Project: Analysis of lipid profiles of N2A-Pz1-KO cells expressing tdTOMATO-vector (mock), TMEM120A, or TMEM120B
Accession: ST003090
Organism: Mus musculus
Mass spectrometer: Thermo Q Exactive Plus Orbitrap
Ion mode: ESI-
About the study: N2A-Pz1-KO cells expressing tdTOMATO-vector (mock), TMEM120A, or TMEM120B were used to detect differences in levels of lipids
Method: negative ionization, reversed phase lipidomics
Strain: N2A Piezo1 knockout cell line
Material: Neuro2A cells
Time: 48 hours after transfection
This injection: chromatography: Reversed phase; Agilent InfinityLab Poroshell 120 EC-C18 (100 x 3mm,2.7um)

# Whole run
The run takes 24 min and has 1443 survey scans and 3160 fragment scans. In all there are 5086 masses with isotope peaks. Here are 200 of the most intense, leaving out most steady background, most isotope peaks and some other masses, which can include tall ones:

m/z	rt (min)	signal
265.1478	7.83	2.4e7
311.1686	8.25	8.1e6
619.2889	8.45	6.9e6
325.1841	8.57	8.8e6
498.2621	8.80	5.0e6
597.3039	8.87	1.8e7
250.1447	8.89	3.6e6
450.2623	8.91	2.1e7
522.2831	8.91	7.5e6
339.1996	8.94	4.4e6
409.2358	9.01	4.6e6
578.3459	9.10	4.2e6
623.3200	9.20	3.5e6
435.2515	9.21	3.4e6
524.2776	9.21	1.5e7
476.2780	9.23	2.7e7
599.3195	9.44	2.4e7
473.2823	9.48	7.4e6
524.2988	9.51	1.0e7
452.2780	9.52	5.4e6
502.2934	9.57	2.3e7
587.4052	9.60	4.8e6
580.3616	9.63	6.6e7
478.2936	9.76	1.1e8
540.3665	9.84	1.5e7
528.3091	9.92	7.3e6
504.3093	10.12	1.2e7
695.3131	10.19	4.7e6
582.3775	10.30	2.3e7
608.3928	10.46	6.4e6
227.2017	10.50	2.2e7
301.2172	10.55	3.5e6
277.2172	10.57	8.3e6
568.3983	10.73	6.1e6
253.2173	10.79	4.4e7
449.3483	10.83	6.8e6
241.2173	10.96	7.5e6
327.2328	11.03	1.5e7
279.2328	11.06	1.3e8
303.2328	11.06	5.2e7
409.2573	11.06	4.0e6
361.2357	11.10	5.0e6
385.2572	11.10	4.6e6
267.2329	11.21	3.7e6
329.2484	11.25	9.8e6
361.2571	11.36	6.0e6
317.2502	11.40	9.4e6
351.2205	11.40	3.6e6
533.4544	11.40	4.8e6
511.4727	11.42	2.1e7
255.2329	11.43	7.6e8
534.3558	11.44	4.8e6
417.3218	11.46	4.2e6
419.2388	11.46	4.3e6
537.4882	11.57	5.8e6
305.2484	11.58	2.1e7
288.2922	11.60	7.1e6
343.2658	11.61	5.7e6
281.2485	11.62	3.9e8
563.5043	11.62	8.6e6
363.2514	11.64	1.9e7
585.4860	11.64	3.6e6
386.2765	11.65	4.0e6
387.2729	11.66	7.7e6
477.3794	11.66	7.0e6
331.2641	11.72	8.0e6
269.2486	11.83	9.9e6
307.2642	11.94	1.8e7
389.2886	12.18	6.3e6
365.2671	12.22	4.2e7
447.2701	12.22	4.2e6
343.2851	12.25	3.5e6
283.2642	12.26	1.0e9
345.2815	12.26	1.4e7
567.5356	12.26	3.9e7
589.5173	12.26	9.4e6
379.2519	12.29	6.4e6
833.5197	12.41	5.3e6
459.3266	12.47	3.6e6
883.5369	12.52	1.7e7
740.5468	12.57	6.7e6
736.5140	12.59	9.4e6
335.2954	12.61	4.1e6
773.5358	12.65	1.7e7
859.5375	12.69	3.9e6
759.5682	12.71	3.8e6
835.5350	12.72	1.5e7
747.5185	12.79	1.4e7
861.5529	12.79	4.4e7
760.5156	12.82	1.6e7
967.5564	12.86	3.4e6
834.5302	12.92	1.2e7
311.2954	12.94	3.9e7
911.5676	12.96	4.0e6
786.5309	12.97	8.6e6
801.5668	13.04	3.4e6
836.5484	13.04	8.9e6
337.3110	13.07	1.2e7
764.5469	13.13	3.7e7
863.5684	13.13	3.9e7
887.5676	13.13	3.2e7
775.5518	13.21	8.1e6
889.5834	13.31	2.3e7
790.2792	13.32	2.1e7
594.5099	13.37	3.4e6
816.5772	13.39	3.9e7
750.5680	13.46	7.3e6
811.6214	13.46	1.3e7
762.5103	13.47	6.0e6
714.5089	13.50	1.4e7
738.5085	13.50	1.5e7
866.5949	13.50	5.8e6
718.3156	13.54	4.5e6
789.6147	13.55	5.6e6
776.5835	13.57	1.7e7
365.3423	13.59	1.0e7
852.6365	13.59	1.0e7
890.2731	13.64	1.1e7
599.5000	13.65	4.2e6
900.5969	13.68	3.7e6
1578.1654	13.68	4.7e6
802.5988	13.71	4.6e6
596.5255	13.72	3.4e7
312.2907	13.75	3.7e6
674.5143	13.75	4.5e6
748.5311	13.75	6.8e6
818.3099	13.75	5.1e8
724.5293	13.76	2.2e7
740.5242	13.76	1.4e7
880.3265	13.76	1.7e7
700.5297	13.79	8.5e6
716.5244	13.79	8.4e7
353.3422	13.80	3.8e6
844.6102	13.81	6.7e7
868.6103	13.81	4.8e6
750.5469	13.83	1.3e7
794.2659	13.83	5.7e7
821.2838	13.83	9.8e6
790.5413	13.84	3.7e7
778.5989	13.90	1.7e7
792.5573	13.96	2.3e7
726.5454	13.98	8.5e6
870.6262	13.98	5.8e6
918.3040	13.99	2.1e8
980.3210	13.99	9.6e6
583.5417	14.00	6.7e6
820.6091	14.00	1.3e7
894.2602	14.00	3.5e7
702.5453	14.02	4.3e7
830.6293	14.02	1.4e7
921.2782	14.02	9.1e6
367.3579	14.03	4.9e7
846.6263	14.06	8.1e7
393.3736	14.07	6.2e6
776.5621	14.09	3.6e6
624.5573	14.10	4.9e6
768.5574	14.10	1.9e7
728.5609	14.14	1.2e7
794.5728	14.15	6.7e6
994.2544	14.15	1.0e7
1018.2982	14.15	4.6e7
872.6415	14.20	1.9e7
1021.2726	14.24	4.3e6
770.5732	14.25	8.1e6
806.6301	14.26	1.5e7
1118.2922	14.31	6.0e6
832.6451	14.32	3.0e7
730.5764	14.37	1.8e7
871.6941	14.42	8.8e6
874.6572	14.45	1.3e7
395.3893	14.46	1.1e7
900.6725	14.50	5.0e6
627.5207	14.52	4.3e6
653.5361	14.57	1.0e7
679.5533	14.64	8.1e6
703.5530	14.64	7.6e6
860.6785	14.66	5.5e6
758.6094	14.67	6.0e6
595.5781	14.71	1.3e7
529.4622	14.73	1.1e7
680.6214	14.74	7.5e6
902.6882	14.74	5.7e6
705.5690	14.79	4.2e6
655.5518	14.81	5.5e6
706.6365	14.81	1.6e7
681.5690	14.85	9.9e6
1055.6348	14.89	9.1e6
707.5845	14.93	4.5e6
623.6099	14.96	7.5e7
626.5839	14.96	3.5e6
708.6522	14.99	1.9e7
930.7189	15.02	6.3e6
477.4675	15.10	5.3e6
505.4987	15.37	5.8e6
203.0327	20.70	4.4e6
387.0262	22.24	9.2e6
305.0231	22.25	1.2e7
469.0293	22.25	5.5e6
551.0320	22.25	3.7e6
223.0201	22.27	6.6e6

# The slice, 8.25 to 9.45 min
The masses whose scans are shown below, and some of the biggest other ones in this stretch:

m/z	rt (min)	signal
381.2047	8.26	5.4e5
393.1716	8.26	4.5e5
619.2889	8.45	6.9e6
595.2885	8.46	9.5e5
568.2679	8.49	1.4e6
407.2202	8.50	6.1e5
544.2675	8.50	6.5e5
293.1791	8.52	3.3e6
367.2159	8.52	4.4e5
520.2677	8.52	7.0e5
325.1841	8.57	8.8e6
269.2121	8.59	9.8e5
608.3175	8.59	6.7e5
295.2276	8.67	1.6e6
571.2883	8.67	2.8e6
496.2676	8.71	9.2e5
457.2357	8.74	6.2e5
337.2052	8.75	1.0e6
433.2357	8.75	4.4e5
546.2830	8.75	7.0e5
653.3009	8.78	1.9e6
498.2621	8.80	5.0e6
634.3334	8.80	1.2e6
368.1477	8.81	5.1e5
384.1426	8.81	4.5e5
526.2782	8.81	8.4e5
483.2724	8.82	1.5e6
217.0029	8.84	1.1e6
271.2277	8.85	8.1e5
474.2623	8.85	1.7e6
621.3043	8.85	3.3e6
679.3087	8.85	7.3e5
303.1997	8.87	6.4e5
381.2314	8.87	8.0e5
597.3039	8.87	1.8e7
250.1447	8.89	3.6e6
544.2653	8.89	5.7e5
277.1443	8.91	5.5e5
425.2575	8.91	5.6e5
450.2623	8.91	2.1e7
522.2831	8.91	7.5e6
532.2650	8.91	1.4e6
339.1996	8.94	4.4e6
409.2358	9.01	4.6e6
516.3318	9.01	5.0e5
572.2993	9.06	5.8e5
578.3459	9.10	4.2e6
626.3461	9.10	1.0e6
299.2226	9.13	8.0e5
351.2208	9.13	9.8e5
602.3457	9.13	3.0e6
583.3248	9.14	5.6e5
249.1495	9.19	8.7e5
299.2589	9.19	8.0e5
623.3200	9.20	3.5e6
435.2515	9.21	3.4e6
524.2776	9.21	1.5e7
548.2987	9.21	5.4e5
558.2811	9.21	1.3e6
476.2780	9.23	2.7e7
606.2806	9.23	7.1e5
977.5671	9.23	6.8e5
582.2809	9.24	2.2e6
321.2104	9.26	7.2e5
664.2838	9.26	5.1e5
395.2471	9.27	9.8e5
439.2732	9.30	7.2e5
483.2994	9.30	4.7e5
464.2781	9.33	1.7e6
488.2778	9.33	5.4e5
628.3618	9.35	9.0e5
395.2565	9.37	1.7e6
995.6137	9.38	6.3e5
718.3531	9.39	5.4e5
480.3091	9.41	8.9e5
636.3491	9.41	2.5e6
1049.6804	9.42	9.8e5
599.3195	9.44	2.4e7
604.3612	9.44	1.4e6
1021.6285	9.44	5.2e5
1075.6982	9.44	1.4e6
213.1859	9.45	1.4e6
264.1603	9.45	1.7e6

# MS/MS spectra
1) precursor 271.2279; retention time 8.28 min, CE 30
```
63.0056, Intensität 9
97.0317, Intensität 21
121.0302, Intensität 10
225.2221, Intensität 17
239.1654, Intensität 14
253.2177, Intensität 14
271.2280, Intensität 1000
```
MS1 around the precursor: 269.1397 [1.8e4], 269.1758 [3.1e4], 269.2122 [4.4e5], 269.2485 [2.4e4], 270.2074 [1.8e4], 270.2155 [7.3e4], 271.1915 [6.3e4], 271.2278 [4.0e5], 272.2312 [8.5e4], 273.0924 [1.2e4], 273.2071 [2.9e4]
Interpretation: Best ion formula, uncertain: C16H31O3-.

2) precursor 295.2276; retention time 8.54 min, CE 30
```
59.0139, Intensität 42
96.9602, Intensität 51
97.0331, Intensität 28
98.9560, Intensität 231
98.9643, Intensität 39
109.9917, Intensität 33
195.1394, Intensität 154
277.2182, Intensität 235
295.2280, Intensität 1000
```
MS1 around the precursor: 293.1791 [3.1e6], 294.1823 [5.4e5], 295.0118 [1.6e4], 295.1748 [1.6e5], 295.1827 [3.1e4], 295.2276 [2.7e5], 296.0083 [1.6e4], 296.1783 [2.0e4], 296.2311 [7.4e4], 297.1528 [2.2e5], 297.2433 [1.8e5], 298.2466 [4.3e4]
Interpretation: Likely formula C18H32O3 ([M-H]-, ion C18H31O3-). Estimated probability 0.99. Class: Fatty Acyls.
Peak assignments:
59.0139: C2H3O2-
195.1394: C12H19O2-
277.2182: C18H29O2- (H2O lost)
295.2280: precursor

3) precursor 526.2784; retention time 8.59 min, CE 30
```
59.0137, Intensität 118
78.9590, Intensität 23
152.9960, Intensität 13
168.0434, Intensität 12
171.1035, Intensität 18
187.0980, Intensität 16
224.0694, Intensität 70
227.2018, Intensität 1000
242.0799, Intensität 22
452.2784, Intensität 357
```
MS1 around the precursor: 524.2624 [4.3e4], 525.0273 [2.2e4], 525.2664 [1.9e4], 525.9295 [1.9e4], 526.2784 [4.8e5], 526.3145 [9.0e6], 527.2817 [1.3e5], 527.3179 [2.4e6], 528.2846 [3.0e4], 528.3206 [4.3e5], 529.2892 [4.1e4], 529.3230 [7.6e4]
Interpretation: Probably PC 14:0, C22H44NO8P, as [M+HCOO]-. Estimated probability 0.74. The spectrum may be mixed.
Peak assignments:
59.0137: C2H3O2-
224.0694: C7H15NO5P-
227.2018: C14H27O2-
452.2784: C21H43NO7P- (C2H2O3 lost)

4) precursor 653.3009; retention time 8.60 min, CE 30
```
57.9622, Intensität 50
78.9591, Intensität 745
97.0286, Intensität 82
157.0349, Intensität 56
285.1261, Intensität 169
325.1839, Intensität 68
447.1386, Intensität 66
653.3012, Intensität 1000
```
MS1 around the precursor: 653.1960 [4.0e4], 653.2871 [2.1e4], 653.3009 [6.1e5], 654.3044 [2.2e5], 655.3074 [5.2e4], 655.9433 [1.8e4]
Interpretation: Best ion formula, uncertain: C33H51O9P2-. Estimated probability 0.64.
Peak assignments:
78.9591: O3P-
97.0286: C5H5O2-
285.1261: C14H22O4P-
653.3012: precursor

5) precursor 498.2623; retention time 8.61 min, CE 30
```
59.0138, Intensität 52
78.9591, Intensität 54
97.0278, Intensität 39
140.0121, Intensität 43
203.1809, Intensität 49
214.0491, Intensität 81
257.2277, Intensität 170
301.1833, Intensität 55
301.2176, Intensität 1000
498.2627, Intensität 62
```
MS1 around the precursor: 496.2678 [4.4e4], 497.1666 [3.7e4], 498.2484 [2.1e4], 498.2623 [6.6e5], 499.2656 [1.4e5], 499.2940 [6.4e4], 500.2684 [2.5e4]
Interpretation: Level 3: LPE 20:5 | C25H42NO7P | [M-H]-.
Peak assignments:
59.0138: C2H3O2-
78.9591: O3P-
140.0121: C2H7NO4P-
203.1809: C15H23-
214.0491: C5H13NO6P-
257.2277: C19H29-
301.2176: C20H29O2-
498.2627: precursor

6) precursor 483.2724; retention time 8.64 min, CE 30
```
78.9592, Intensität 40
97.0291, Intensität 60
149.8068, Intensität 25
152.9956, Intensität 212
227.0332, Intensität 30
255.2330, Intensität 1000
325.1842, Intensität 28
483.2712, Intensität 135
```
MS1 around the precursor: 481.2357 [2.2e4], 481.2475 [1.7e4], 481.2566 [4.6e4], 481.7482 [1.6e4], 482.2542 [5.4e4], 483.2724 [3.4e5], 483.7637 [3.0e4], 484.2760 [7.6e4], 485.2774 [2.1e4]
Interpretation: Lipid: LPG 16:0 (C22H45O9P, [M-H]-). Branching and the place of the chain on the backbone are not determined.
Peak assignments:
97.0291: C5H5O2-
152.9956: C3H6O5P-
255.2330: C16H31O2-
483.2712: precursor

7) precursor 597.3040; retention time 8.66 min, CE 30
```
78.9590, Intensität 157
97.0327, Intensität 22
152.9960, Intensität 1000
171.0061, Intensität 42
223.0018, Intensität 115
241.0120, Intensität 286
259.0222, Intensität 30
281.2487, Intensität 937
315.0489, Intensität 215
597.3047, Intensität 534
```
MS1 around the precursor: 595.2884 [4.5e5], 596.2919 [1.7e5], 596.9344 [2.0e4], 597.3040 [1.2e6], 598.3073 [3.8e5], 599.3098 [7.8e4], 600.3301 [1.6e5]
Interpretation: Level 3: LPI 18:1 | C27H51O12P | [M-H]-.
Peak assignments:
78.9590: O3P-
152.9960: C3H6O5P-
171.0061: C3H8O6P-
223.0018: C6H8O7P-
241.0120: C6H10O8P-
281.2487: C18H33O2-
597.3047: precursor

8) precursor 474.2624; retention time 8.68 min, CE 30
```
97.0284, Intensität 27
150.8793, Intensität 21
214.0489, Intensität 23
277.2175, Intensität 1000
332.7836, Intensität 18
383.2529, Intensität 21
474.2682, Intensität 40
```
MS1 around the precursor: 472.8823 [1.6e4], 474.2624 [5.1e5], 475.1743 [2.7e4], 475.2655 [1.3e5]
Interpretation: Lipid: LPE 18:3 (C23H42NO7P, [M-H]-).
Peak assignments:
277.2175: C18H29O2-
474.2682: precursor

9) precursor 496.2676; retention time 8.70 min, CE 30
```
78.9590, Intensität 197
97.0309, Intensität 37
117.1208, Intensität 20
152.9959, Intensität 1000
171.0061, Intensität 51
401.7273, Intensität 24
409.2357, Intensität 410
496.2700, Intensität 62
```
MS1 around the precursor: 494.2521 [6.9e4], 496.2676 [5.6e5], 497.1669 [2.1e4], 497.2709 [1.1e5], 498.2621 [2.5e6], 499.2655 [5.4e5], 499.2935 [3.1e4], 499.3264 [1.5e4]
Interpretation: Ion formula C22H43NO9P-; adduct and structure open. Estimated probability 1.00.
Peak assignments:
78.9590: O3P-
152.9959: C3H6O5P-
171.0061: C3H8O6P-
409.2357: C19H38O7P- (C3H5NO2 lost)
496.2700: precursor

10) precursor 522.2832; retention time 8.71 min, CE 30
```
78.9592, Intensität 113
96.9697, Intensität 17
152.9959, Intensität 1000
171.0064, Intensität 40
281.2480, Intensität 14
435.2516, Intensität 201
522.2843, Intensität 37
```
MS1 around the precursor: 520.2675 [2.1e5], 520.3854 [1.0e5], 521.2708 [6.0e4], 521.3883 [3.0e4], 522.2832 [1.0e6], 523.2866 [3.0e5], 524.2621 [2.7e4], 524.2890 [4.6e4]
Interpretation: [M-H]- of LPS 18:1, C24H46NO9P. Estimated probability 0.93.
Peak assignments:
78.9592: O3P-
152.9959: C3H6O5P-
171.0064: C3H8O6P-
435.2516: C21H40O7P- (C3H5NO2 lost)
522.2843: precursor

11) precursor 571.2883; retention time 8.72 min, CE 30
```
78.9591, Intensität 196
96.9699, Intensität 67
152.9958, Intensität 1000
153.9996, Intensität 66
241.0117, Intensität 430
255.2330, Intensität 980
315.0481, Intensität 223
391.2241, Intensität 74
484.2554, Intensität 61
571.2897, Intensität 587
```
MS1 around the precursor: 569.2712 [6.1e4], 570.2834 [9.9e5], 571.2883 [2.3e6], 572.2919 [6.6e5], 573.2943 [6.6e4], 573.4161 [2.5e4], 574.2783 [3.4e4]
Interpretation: Lipid: LPI 16:0 (C25H49O12P, [M-H]-). The spectrum gives chain length, not branching or attachment site.
Peak assignments:
78.9591: O3P-
96.9699: H2O4P-
152.9958: C3H6O5P-
241.0117: C6H10O8P-
255.2330: C16H31O2-
315.0481: C9H16O10P-
391.2241: C19H36O6P-
571.2897: precursor

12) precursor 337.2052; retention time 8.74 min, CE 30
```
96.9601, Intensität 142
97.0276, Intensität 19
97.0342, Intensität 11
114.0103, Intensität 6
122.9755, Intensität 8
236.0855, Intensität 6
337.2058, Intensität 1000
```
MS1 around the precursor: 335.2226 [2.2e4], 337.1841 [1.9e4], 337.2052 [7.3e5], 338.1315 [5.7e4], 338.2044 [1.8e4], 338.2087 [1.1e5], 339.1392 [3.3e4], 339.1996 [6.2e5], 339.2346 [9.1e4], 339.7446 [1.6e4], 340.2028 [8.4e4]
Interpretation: Likely 2-tetradecoxyethyl hydrogen sulfate, CCCCCCCCCCCCCCOCCOS(=O)(=O)O or a close isomer (C16H34O5S, [M-H]-). Estimated probability 0.75. Class: Organic sulfuric acids and derivatives. This scan alone may not settle the call.
Peak assignments:
96.9601: HO4S-
122.9755: C2H3O4S-
337.2058: precursor

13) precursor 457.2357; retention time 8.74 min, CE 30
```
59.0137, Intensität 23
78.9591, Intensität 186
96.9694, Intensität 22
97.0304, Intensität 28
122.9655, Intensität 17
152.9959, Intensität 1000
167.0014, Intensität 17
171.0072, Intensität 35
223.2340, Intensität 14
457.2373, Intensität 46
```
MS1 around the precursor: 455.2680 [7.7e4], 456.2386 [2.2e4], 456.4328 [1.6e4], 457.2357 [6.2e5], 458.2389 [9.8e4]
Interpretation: A weak lead: LPA 20:4, C23H39O7P, [M-H]-. Estimated probability 0.60.
Peak assignments:
78.9591: O3P-
152.9959: C3H6O5P-
457.2373: precursor

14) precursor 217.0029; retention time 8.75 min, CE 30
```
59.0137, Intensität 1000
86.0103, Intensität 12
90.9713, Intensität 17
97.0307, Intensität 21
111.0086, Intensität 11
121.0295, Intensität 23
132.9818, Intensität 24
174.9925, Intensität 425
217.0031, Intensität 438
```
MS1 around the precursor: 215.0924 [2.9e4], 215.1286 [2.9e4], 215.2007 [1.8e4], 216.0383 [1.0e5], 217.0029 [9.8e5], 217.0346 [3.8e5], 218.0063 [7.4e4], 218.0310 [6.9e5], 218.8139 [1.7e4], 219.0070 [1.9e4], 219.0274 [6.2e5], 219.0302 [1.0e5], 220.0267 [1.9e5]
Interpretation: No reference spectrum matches. Tentative formulas, best first: C6H6N2O5P- 0.21. Losses from the precursor: C2H2O to 174.9925. Small ions: 59.0137 C2H3O2-.

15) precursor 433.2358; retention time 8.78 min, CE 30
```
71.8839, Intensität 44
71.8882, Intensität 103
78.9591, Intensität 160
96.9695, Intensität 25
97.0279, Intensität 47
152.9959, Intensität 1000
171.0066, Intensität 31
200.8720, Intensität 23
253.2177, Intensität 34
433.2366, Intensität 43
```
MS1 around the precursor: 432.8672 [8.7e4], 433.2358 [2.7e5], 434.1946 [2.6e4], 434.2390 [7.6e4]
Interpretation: Likely formula C21H39O7P ([M-H]-, ion C21H38O7P-). Estimated probability 0.97.
Peak assignments:
78.9591: O3P-
152.9959: C3H6O5P-
433.2366: precursor

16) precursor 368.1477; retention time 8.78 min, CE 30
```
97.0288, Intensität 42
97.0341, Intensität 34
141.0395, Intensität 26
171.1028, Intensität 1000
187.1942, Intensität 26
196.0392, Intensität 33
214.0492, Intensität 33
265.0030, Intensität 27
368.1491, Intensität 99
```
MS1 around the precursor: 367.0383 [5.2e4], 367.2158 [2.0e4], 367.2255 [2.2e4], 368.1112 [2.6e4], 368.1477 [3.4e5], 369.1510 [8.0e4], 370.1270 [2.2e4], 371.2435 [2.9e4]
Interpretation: A weak lead: LPE 9:1;O, C14H28NO8P, [M-H]-. Estimated probability 0.53.
Peak assignments:
97.0288: C5H5O2-
171.1028: C9H15O3-
368.1491: precursor

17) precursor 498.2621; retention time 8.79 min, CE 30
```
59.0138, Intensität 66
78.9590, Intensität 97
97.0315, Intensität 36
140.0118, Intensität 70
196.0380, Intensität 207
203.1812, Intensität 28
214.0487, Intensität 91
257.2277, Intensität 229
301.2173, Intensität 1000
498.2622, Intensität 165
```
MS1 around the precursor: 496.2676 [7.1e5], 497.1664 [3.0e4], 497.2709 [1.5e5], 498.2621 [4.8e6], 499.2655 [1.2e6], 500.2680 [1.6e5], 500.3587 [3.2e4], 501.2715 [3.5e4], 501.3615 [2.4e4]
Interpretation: Level 3: LPE 20:5 | C25H42NO7P | [M-H]-.
Peak assignments:
59.0138: C2H3O2-
78.9590: O3P-
140.0118: C2H7NO4P-
196.0380: C5H11NO5P-
214.0487: C5H13NO6P-
257.2277: C19H29-
301.2173: C20H29O2-
498.2622: precursor

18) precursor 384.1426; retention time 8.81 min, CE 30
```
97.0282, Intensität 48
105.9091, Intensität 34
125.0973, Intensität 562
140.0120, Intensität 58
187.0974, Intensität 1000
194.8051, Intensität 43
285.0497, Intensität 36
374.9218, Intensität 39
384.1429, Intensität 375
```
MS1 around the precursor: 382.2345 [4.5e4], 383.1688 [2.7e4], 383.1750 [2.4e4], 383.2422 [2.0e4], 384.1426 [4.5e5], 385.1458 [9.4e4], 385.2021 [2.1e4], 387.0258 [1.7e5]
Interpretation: A weak lead: LPE 9:1;O2, C14H28NO9P, [M-H]-. Estimated probability 0.82.
Peak assignments:
125.0973: C8H13O-
140.0120: C2H7NO4P-
187.0974: C9H15O4-
384.1429: precursor

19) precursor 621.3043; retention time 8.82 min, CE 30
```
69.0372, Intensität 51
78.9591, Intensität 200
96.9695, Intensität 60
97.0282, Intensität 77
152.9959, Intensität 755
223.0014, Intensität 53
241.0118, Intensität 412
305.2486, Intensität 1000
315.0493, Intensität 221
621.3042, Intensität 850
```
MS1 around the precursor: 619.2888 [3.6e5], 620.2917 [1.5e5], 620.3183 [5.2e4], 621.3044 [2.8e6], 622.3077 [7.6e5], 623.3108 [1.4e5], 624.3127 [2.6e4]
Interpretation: Level 3: LPI 20:3 | C29H51O12P | [M-H]-.
Peak assignments:
78.9591: O3P-
96.9695: H2O4P-
152.9959: C3H6O5P-
223.0014: C6H8O7P-
241.0118: C6H10O8P-
305.2486: C20H33O2-
621.3042: precursor

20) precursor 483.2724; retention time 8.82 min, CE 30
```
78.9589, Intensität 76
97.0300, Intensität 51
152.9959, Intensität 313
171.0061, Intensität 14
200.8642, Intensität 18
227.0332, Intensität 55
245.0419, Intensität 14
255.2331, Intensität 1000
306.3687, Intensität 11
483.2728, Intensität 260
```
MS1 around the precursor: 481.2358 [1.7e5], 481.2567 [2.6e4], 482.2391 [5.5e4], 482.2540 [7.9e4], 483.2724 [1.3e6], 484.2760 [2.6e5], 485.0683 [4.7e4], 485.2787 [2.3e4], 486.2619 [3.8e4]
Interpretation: lysophosphatidylglycerol; LPG 16:0; C22H45O9P; [M-H]-. Branching and the place of the chain on the backbone are not determined.
Peak assignments:
78.9589: O3P-
97.0300: C5H5O2-
152.9959: C3H6O5P-
227.0332: C6H12O7P-
255.2331: C16H31O2-
483.2728: precursor

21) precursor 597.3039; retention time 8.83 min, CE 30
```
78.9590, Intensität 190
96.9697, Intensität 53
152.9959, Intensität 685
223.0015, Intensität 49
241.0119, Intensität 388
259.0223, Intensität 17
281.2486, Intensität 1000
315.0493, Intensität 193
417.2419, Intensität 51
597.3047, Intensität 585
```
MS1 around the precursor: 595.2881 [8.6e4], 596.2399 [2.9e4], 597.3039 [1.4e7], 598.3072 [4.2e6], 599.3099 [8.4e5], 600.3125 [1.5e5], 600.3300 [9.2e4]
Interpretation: [M-H]- of LPI 18:1, C27H51O12P (rule-based lipid annotation).
Peak assignments:
78.9590: O3P-
96.9697: H2O4P-
152.9959: C3H6O5P-
223.0015: C6H8O7P-
241.0119: C6H10O8P-
281.2486: C18H33O2-
417.2419: C21H38O6P-
597.3047: precursor

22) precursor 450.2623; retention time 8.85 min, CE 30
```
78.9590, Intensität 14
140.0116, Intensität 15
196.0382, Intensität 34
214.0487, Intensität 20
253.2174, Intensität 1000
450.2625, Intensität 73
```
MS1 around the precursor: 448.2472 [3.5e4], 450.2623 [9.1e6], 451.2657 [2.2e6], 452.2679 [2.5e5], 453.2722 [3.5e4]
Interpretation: Fragments are those of a lysophosphatidylethanolamine. Mass fits LPE 16:1, C21H42NO7P, as [M-H]-. The chain is known only by its carbons and double bonds.
Peak assignments:
253.2174: C16H29O2-
450.2625: precursor

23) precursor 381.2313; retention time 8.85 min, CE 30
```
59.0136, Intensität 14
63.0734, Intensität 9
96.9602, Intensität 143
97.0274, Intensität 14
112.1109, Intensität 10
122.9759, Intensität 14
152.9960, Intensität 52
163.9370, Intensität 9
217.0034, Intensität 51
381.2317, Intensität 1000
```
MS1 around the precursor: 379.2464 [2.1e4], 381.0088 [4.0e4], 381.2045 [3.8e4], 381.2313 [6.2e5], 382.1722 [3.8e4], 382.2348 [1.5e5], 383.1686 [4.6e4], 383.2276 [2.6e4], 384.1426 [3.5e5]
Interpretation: Likely formula C18H38O6S ([M-H]-, ion C18H37O6S-). Estimated probability 0.79.
Peak assignments:
59.0136: C2H3O2-
96.9602: HO4S-
122.9759: C2H3O4S-
381.2317: precursor
Ranked candidates for C18H38O6S [M-H]-:
2-(2-tetradecoxyethoxy)ethyl hydrogen sulfate, CCCCCCCCCCCCCCOCCOCCOS(=O)(=O)O 0.51
not listed 0.49

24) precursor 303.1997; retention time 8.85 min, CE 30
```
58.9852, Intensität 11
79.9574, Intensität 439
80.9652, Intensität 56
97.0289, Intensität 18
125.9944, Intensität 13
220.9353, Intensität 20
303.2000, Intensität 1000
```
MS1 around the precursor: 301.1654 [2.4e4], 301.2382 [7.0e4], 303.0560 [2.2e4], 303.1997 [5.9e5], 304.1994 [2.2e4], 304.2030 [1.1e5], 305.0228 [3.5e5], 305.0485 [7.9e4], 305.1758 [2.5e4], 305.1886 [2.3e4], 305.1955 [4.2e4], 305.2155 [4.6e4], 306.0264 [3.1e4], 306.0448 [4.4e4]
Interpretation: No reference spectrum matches. Tentative formulas, best first: C16H31O3S- 0.75. If right, neutral C16H32O3S, [M-H]-. Assuming C16H31O3S-: assigned product ions: 97.0289 C5H5O2-, 80.9652 HO3S-.

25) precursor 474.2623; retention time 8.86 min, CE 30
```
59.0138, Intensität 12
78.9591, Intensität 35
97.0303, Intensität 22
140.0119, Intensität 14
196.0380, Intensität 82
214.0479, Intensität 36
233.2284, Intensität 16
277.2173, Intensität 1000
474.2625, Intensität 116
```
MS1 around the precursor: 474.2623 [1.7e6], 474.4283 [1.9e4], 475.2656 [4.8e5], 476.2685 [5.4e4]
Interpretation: Level 3: LPE 18:3 | C23H42NO7P | [M-H]-. Double-bond position and branching are not determined.
Peak assignments:
196.0380: C5H11NO5P-
277.2173: C18H29O2-
474.2625: precursor

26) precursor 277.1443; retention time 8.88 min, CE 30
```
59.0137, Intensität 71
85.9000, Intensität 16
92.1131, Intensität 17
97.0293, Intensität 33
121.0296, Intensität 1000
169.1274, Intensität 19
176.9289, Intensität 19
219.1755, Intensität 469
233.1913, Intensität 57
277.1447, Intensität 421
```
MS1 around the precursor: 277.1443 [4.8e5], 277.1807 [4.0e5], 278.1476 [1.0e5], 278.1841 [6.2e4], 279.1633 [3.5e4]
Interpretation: Ion formula C16H21O4-; adduct and structure open. Estimated probability 0.92.
Peak assignments:
59.0137: C2H3O2-
121.0296: C7H5O2-
277.1447: precursor

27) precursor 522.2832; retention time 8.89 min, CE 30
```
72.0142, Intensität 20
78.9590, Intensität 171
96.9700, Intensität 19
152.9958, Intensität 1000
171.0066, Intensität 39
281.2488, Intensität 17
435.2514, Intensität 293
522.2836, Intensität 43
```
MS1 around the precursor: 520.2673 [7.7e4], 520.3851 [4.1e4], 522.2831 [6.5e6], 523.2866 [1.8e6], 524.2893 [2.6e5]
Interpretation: [M-H]- of LPS 18:1, C24H46NO9P. Estimated probability 0.93.
Peak assignments:
78.9590: O3P-
152.9958: C3H6O5P-
435.2514: C21H40O7P- (C3H5NO2 lost)
522.2836: precursor

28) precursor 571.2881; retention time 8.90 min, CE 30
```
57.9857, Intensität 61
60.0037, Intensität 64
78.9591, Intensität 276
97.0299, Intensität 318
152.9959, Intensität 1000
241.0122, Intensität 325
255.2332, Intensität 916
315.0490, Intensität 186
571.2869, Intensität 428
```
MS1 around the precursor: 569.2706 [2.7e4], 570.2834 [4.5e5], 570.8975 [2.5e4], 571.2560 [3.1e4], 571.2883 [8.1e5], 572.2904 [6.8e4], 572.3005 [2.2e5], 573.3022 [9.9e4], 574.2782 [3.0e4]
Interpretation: LPI 16:0, C25H49O12P, [M-H]-; lysophosphatidylinositol by its class-specific fragments. Branching and the place of the chain on the backbone are not determined.
Peak assignments:
78.9591: O3P-
97.0299: C5H5O2-
152.9959: C3H6O5P-
241.0122: C6H10O8P-
255.2332: C16H31O2-
315.0490: C9H16O10P-
571.2869: precursor

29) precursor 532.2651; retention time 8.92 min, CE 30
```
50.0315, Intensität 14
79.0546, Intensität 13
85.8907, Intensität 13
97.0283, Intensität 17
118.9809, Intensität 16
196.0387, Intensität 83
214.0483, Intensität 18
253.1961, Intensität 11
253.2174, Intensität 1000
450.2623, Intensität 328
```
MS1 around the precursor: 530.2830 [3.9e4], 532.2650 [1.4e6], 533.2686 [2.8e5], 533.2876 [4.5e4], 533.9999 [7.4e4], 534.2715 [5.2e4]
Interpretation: Appears at about the same time as scan 22, and the two masses fit one molecule, C21H42NO7P, as [M-H]- there and [M-H+CH3COONa]- here. From this scan alone: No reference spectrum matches. Tentative formulas, best first: C25H43NO9P- 0.29.

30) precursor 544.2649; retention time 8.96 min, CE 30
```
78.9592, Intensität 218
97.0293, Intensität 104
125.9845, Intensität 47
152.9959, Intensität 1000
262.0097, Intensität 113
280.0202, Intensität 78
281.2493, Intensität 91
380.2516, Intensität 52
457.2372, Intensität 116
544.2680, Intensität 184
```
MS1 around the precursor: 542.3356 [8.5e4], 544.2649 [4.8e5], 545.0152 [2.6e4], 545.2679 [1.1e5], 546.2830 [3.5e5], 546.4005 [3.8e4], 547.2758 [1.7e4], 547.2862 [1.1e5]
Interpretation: This mass peaks at the same time as that of scan 10, and together they fit one molecule, C24H46NO9P, as [M-H]- there and [M+Na-2H]- here. The ion is then C24H44NNaO9P-.
Peak assignments:
78.9592: O3P-
97.0293: C5H5O2-
125.9845: C4NO4-
262.0097: C6H10NNaO7P-
280.0202: C6H12NNaO8P-
281.2493: C18H33O2-
544.2680: precursor

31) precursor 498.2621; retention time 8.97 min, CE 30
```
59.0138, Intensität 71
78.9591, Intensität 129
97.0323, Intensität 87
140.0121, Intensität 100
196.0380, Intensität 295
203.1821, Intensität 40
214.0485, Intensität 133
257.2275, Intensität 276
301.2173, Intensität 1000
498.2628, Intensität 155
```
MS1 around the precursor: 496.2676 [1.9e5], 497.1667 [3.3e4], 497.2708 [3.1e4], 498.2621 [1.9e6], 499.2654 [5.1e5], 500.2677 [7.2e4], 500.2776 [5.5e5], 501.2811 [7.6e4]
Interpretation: LPE 20:5, C25H42NO7P, [M-H]-; lysophosphatidylethanolamine by its class-specific fragments. Double-bond position and branching are not determined.
Peak assignments:
59.0138: C2H3O2-
78.9591: O3P-
140.0121: C2H7NO4P-
196.0380: C5H11NO5P-
214.0485: C5H13NO6P-
257.2275: C19H29-
301.2173: C20H29O2-
498.2628: precursor

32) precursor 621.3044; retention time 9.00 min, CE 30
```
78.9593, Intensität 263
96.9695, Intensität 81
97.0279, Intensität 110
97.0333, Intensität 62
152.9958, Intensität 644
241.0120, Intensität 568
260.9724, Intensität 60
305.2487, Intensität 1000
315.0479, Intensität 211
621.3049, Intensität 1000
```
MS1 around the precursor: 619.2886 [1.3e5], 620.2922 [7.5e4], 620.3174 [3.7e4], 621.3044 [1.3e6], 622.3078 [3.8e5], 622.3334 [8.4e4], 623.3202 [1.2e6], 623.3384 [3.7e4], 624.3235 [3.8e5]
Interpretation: LPI 20:3, C29H51O12P, [M-H]-; lysophosphatidylinositol by its class-specific fragments.
Peak assignments:
78.9593: O3P-
96.9695: H2O4P-
152.9958: C3H6O5P-
241.0120: C6H10O8P-
305.2487: C20H33O2-
315.0479: C9H16O10P-
621.3049: precursor

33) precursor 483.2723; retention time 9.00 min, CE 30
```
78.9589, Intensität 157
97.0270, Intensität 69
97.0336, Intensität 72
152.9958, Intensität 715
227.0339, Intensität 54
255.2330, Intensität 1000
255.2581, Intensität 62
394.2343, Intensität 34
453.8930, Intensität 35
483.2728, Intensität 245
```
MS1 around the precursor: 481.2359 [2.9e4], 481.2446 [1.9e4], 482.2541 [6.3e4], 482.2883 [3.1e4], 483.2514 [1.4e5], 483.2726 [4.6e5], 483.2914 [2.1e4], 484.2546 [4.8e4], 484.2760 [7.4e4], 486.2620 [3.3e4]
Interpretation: LPG 16:0, C22H45O9P, [M-H]-; lysophosphatidylglycerol by its class-specific fragments. Branching and the place of the chain on the backbone are not determined.
Peak assignments:
78.9589: O3P-
152.9958: C3H6O5P-
255.2330: C16H31O2-
483.2728: precursor

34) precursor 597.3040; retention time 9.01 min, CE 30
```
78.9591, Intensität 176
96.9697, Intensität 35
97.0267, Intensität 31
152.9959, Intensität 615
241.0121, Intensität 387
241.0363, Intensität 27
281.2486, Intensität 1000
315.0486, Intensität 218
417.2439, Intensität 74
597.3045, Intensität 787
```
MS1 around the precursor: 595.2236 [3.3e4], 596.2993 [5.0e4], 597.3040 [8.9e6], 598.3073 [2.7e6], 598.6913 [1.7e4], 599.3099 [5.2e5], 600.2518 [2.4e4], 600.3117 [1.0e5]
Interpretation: lysophosphatidylinositol; LPI 18:1; C27H51O12P; [M-H]-. The chain is known only by its carbons and double bonds.
Peak assignments:
78.9591: O3P-
152.9959: C3H6O5P-
241.0121: C6H10O8P-
281.2486: C18H33O2-
315.0486: C9H16O10P-
417.2439: C21H38O6P-
597.3045: precursor

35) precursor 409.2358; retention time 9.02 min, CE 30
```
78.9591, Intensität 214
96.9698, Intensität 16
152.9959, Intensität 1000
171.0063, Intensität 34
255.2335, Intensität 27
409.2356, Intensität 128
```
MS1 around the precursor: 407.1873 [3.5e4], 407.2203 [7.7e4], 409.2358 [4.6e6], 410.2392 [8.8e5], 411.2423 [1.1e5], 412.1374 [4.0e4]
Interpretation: Probably LPA 16:0, C19H39O7P, as [M-H]-. Estimated probability 0.84.
Peak assignments:
78.9591: O3P-
152.9959: C3H6O5P-
409.2356: precursor

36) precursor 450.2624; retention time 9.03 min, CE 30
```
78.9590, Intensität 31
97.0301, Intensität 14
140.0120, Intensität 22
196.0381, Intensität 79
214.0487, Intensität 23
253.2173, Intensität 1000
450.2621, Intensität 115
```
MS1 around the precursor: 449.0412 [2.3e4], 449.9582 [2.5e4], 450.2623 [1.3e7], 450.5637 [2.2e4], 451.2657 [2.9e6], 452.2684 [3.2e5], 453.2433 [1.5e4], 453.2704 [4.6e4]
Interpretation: LPE 16:1, C21H42NO7P, [M-H]-; lysophosphatidylethanolamine by its class-specific fragments. Double-bond position and branching are not determined.
Peak assignments:
196.0381: C5H11NO5P-
253.2173: C16H29O2-
450.2621: precursor

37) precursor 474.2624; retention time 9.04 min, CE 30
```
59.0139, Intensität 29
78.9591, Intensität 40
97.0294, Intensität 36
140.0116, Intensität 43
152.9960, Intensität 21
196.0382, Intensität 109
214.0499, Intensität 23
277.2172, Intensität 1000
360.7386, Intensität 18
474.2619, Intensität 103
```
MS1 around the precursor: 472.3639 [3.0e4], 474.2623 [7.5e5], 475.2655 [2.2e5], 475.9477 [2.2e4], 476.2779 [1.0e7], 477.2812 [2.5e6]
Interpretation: LPE 18:3, C23H42NO7P, [M-H]-; lysophosphatidylethanolamine by its class-specific fragments.
Peak assignments:
78.9591: O3P-
140.0116: C2H7NO4P-
196.0382: C5H11NO5P-
277.2172: C18H29O2-
474.2619: precursor

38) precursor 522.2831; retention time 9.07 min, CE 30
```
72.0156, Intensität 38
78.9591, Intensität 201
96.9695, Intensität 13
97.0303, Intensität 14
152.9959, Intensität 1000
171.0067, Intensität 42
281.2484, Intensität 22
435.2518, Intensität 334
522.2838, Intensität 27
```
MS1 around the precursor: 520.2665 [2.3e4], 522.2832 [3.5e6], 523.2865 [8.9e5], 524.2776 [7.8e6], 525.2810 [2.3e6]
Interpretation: Ion formula C24H45NO9P-; adduct and structure open. Estimated probability 1.00.
Peak assignments:
78.9591: O3P-
152.9959: C3H6O5P-
171.0067: C3H8O6P-
435.2518: C21H40O7P- (C3H5NO2 lost)
522.2838: precursor

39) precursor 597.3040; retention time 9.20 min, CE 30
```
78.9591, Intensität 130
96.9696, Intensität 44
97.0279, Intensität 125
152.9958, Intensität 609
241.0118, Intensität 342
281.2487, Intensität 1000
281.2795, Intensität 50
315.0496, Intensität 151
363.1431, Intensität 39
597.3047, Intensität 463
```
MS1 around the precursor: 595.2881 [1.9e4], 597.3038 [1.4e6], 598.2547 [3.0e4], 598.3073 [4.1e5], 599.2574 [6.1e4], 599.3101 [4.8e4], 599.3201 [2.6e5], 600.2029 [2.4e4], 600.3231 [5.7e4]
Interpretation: Fragments are those of a lysophosphatidylinositol. Mass fits LPI 18:1, C27H51O12P, as [M-H]-. Double-bond position and branching are not determined.
Peak assignments:
78.9591: O3P-
96.9696: H2O4P-
152.9958: C3H6O5P-
241.0118: C6H10O8P-
281.2487: C18H33O2-
597.3047: precursor

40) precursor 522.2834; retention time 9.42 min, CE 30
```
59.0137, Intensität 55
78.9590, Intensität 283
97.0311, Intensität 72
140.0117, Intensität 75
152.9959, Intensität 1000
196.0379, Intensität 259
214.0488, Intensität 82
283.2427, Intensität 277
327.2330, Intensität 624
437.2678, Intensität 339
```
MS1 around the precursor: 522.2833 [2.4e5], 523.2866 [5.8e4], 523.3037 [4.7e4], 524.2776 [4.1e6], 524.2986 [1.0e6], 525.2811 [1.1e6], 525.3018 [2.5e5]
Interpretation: Best ion formula, uncertain: C24H45NO9P-. Estimated probability 0.83.
Peak assignments:
59.0137: C2H3O2-
78.9590: O3P-
140.0117: C2H7NO4P-
152.9959: C3H6O5P-
196.0379: C5H11NO5P-
214.0488: C5H13NO6P-
283.2427: C21H31-
437.2678: C21H42O7P- (C3H3NO2 lost)

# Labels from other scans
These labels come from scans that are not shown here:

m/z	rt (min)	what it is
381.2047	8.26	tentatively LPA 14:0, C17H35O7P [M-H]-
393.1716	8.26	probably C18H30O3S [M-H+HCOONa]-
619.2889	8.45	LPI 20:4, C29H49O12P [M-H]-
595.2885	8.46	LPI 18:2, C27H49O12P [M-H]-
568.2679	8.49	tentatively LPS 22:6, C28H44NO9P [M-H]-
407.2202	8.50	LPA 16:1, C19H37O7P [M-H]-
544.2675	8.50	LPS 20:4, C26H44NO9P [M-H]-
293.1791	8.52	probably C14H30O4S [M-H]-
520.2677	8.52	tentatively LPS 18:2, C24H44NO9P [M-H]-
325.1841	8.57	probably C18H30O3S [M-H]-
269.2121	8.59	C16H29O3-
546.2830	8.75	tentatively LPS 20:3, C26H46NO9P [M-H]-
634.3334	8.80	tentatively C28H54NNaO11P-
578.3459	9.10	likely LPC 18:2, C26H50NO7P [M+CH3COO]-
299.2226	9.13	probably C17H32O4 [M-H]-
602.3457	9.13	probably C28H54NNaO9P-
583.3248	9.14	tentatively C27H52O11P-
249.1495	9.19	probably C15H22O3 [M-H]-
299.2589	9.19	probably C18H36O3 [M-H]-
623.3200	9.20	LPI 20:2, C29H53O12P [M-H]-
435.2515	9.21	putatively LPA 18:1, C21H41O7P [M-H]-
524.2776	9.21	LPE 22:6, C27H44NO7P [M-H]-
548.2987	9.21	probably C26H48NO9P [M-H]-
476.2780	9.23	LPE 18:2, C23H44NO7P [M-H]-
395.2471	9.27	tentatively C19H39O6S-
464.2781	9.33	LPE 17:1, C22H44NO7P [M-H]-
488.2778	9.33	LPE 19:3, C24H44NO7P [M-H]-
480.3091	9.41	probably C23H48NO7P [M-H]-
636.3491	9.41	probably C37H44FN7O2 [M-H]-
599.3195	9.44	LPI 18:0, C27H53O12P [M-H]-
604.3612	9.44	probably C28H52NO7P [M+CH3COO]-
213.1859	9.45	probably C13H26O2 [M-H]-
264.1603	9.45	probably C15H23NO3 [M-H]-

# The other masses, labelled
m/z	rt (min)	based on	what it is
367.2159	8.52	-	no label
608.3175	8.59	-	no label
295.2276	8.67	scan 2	probably C18H32O3 [M-H]-
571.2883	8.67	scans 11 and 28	LPI 16:0, C25H49O12P [M-H]-
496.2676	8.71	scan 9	C22H43NO9P-
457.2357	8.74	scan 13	tentatively LPA 20:4, C23H39O7P [M-H]-
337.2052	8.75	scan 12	likely 2-tetradecoxyethyl hydrogen sulfate or an isomer, C16H34O5S [M-H]-, usually a lab contaminant
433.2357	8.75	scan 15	probably C21H39O7P [M-H]-
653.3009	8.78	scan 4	tentatively C33H51O9P2-
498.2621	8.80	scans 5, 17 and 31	LPE 20:5, C25H42NO7P [M-H]-
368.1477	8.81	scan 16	tentatively LPE 9:1;O, C14H28NO8P [M-H]-
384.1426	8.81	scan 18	tentatively LPE 9:1;O2, C14H28NO9P [M-H]-
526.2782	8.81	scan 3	likely PC 14:0, C22H44NO8P [M+HCOO]- (the spectrum may be mixed)
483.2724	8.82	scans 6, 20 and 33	LPG 16:0, C22H45O9P [M-H]-
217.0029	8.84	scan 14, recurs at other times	no label (perhaps background, or a peak's tail)
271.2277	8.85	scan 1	tentatively C16H31O3-
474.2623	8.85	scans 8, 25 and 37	LPE 18:3, C23H42NO7P [M-H]-
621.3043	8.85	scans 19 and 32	LPI 20:3, C29H51O12P [M-H]-
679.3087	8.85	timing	probably [M-H+CH3COONa]- of the molecule that gives 597.3039 (LPI 18:1)
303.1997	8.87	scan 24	no label
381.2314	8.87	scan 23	probably C18H38O6S [M-H]-
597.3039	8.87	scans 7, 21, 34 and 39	LPI 18:1, C27H51O12P [M-H]-
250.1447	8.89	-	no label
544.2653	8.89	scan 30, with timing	probably [M+Na-2H]- of the molecule that gives 522.2831 (LPS 18:1)
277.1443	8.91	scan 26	C16H21O4-
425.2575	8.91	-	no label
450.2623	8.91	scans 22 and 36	LPE 16:1, C21H42NO7P [M-H]-
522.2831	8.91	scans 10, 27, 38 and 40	LPS 18:1, C24H46NO9P [M-H]-
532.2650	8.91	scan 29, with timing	probably [M-H+CH3COONa]- of the molecule that gives 450.2623 (LPE 16:1)
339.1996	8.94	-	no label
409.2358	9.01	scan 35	likely LPA 16:0, C19H39O7P [M-H]-
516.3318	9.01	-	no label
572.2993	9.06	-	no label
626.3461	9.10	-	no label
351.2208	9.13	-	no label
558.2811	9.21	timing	probably [M-H+CH3COONa]- of the molecule that gives 476.2780 (LPE 18:2)
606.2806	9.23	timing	probably [M-H+CH3COONa]- of the molecule that gives 524.2776 (LPE 22:6)
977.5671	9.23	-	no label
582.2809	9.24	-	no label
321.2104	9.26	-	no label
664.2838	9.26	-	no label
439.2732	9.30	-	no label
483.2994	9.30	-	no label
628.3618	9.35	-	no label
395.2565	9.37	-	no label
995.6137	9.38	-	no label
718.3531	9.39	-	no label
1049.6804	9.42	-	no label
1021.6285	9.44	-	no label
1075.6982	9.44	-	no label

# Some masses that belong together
- At 8.87 min, 2 masses probably come from one molecule, LPI 18:1 (C27H51O12P): 597.3039 [M-H]- and 679.3087 [M-H+CH3COONa]-.
- At 8.91 min, 2 masses probably come from one molecule, LPE 16:1 (C21H42NO7P): 450.2623 [M-H]- and 532.2650 [M-H+CH3COONa]-.
- At 8.91 min, 2 masses probably come from one molecule, LPS 18:1 (C24H46NO9P): 522.2831 [M-H]- and 544.2653 [M+Na-2H]-.
- At 9.21 min, 2 masses probably come from one molecule, LPE 22:6 (C27H44NO7P): 524.2776 [M-H]- and 606.2806 [M-H+CH3COONa]-.
- At 9.23 min, 2 masses probably come from one molecule, LPE 18:2 (C23H44NO7P): 476.2780 [M-H]- and 558.2811 [M-H+CH3COONa]-.